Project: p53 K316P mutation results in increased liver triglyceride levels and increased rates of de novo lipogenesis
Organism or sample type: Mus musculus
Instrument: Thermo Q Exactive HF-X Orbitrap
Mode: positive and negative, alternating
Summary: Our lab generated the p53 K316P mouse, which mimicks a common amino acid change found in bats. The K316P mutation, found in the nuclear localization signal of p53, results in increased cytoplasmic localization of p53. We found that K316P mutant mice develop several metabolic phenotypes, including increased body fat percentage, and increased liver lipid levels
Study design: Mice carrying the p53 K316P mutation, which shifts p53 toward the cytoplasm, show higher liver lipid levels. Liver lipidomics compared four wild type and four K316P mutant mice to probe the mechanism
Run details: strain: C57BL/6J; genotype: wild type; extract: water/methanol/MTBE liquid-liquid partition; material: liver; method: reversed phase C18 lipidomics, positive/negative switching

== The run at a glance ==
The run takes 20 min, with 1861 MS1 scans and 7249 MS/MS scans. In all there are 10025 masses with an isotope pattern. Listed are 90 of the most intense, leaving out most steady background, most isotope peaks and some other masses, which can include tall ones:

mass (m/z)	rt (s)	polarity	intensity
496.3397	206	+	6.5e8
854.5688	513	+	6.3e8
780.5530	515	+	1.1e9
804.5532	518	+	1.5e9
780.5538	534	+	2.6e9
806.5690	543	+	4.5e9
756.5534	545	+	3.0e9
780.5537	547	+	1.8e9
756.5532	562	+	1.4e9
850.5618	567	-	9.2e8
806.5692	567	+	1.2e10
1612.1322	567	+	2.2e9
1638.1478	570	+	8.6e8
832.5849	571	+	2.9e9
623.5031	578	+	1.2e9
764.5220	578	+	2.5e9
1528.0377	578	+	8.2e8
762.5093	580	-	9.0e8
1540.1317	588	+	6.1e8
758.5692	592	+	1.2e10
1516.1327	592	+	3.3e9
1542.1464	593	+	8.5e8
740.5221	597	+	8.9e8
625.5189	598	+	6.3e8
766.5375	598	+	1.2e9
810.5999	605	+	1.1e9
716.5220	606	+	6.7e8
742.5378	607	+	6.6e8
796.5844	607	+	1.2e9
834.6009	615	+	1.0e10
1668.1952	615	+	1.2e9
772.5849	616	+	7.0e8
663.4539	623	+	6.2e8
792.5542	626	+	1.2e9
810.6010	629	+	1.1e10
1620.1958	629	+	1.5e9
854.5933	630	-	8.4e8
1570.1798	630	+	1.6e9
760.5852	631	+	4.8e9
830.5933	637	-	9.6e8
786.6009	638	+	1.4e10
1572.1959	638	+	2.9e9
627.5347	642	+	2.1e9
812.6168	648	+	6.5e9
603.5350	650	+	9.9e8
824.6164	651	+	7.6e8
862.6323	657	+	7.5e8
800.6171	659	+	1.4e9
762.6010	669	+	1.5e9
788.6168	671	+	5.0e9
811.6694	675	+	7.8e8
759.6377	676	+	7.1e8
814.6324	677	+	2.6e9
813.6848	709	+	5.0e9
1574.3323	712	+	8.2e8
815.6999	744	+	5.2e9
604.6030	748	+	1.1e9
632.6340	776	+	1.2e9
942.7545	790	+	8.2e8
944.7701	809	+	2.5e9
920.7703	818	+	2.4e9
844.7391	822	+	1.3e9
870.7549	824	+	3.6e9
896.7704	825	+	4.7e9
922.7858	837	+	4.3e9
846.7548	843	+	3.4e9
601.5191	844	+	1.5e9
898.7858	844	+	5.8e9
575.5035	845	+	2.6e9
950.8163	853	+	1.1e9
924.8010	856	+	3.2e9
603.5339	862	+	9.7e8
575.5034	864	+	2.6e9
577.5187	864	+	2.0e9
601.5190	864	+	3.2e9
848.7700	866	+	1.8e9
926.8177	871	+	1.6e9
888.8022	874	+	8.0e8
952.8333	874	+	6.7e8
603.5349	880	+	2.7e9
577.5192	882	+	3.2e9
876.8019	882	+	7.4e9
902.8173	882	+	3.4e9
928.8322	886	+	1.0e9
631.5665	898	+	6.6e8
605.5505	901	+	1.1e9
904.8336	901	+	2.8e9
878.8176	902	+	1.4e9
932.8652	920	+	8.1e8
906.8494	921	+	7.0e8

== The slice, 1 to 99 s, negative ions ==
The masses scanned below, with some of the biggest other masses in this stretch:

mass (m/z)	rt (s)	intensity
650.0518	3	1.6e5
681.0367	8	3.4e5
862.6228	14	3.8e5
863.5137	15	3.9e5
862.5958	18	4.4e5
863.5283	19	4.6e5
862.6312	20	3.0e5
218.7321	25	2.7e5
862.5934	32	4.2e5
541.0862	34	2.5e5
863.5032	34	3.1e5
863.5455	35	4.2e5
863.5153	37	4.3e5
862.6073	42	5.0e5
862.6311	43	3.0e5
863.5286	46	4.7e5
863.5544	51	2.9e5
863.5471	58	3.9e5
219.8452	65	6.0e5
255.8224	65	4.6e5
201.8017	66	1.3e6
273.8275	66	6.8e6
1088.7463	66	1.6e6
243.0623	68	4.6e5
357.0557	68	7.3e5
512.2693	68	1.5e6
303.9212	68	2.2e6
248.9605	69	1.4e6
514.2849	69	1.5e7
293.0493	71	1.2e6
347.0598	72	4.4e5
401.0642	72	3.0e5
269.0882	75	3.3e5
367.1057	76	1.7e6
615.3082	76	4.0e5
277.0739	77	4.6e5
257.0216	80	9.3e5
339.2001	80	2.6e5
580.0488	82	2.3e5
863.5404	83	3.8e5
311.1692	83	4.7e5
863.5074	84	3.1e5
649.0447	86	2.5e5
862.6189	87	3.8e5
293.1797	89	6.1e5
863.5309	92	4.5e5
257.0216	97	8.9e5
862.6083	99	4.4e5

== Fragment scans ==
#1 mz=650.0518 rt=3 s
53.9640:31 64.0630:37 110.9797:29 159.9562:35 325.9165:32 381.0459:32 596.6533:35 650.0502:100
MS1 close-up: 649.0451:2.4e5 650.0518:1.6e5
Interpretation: Likely inorganic or metal-containing ion. (p = 0.65)

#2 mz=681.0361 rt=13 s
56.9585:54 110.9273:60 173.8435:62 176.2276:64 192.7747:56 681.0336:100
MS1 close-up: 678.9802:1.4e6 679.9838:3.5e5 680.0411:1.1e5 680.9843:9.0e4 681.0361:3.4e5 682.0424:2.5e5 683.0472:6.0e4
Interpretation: Likely inorganic or metal-containing ion. (p = 0.65)

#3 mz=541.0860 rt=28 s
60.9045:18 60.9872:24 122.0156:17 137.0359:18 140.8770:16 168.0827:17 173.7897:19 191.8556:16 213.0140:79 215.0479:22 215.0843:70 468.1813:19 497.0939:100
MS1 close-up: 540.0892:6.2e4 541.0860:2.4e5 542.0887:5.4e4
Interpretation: Ranked ion formulas (unconfirmed): C30H16F3N2O3S- 0.20. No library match.

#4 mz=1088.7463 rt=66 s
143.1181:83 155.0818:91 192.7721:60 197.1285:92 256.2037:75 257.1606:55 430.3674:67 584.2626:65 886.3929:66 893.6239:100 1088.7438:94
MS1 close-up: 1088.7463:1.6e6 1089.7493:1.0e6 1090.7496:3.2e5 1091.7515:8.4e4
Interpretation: Best ion formula, uncertain: C55H98N11O11-. (p = 0.56).
Fragment ions:
1088.7438 = C55H98N11O11- (precursor)
256.2037 = C13H26N3O2-
155.0818 = C5H9N5O-•
Chance of each structure for C55H99N11O11 [M-H]-:
CCC1NC(=O)CN(C)C(=O)C(C(C)C)N(C)C(=O)C(CC(C)C)N(C)C(=O)C(CC(C)C)N(C)C(=O)C(C)NC(=O)C(C)NC(=O)C(CC(C)C)N(C)C(=O)C(C(C)C)NC(=O)C(CC(C)C)N(C)C(=O)CN(C)C1=O 0.22
something else 0.78

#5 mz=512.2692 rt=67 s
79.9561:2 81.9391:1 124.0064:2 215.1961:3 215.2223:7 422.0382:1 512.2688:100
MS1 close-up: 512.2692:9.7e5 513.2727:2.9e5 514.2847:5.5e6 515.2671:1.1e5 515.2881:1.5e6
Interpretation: Best ion formula, uncertain: C26H42NO7S-. This scan alone may not settle the call.

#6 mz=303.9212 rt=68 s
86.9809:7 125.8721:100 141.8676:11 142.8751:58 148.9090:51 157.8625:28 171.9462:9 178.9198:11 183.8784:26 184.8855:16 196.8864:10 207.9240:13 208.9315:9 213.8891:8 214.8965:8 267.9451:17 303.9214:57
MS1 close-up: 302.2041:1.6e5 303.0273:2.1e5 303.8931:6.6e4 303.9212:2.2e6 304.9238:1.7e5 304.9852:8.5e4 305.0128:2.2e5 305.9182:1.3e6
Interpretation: Likely inorganic or metal-containing ion. (p = 0.80)

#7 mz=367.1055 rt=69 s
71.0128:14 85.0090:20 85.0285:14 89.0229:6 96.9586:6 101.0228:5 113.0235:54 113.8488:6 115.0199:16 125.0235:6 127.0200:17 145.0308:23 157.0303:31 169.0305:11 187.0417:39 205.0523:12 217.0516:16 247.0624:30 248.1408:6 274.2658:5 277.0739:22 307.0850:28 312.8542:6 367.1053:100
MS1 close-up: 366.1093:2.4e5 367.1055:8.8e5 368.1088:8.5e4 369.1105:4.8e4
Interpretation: Precursor loses C2H4O2 to 307.0850, C6H10O5 to 205.0523, C6H12O6 to 187.0417. No formula scored well. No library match.

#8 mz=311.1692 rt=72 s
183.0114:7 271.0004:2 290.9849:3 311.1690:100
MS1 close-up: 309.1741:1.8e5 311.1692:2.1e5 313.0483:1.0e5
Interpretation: Best ion formula, uncertain: C17H27O3S-. The call may need more than this one scan.

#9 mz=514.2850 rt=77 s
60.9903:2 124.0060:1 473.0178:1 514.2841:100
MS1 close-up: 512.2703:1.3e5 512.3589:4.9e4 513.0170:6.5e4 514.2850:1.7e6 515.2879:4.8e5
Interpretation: Likely formula C26H45NO7S ([M-H]-, ion C26H44NO7S-).

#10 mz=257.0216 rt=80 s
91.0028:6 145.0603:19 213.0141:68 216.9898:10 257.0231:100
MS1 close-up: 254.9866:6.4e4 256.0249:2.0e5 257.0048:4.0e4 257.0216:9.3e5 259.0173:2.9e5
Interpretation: Probably not a sample metabolite as such: nickel adduct ion, NiC6H16N2O3Cl-. This scan alone may not settle the call. (p = 0.71)

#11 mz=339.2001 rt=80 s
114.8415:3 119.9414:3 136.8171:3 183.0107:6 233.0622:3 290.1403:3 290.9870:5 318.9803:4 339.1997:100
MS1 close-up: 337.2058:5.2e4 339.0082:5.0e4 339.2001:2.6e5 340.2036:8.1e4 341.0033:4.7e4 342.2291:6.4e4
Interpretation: Best ion formula, uncertain: C19H31O3S-. The call may need more than this one scan.

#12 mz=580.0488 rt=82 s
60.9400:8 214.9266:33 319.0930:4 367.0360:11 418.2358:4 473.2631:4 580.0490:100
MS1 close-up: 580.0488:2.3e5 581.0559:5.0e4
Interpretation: No formula scored well. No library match.

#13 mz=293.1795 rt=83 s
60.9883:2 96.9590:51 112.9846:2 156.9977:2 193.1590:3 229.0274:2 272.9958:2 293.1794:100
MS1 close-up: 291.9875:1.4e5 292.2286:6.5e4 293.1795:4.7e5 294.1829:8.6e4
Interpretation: Likely formula C14H30O4S ([M-H]-, ion C14H29O4S-).

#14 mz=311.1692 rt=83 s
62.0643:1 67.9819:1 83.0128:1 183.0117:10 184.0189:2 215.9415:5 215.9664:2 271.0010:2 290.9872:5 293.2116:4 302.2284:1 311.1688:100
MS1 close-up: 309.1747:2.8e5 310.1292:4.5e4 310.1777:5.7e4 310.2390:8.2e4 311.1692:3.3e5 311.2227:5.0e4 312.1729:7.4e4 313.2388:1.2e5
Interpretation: The ion is C17H27O3S-. This scan alone may not settle the call.

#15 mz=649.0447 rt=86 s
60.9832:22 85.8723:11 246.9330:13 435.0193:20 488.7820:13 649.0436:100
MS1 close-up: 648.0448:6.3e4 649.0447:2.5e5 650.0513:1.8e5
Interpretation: Likely inorganic or metal-containing ion. (p = 0.65)

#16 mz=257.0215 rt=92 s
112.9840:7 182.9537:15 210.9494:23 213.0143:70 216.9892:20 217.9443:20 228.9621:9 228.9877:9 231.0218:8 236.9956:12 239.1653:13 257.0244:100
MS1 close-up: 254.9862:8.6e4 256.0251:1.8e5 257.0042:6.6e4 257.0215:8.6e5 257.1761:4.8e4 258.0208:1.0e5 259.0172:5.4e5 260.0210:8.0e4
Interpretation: Probably not a sample metabolite as such: nickel adduct ion, NiC6H16N2O3Cl-. (p = 0.73)

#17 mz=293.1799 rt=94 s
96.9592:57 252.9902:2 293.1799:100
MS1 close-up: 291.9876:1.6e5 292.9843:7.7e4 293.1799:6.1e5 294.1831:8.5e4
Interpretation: Likely formula C14H30O4S ([M-H]-, ion C14H29O4S-).

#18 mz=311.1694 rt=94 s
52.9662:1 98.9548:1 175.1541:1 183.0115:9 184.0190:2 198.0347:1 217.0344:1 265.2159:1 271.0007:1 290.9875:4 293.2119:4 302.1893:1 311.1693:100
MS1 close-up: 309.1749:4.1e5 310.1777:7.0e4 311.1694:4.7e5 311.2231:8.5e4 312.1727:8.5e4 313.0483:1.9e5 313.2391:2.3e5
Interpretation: Likely formula C17H28O3S ([M-H]-, ion C17H27O3S-).

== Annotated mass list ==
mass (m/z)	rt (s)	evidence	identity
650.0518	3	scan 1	probably an inorganic or metal-containing ion
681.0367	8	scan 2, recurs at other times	probably an inorganic or metal-containing ion (perhaps background, or a peak's tail)
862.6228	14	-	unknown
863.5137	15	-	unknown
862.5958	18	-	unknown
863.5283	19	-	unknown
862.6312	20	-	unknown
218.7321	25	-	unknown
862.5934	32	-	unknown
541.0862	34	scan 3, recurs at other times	unknown (perhaps background, or a peak's tail)
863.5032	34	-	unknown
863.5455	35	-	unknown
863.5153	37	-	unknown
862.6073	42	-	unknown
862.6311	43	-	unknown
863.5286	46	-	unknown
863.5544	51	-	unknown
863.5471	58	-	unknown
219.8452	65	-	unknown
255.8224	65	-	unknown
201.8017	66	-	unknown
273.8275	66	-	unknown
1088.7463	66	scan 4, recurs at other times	tentatively C55H98N11O11- (perhaps background, or a peak's tail)
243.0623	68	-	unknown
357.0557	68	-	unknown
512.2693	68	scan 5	tentatively C26H42NO7S-
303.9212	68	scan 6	probably an inorganic or metal-containing ion
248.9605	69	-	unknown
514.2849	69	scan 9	probably C26H45NO7S [M-H]-
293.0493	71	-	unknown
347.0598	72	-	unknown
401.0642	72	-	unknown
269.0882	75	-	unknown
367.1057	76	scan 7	unknown
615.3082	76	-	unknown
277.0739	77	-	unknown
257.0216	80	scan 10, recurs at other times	probably a nickel adduct ion (perhaps background, or a peak's tail)
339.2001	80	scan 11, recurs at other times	tentatively C19H31O3S- (perhaps background, or a peak's tail)
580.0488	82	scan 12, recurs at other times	unknown (perhaps background, or a peak's tail)
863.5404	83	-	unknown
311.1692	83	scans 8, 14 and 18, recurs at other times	probably C17H28O3S [M-H]- (perhaps background, or a peak's tail)
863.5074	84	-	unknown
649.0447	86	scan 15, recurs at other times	probably an inorganic or metal-containing ion (perhaps background, or a peak's tail)
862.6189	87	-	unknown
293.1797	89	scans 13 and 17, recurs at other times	probably C14H30O4S [M-H]- (perhaps background, or a peak's tail)
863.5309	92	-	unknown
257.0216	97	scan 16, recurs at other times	probably a nickel adduct ion (perhaps background, or a peak's tail)
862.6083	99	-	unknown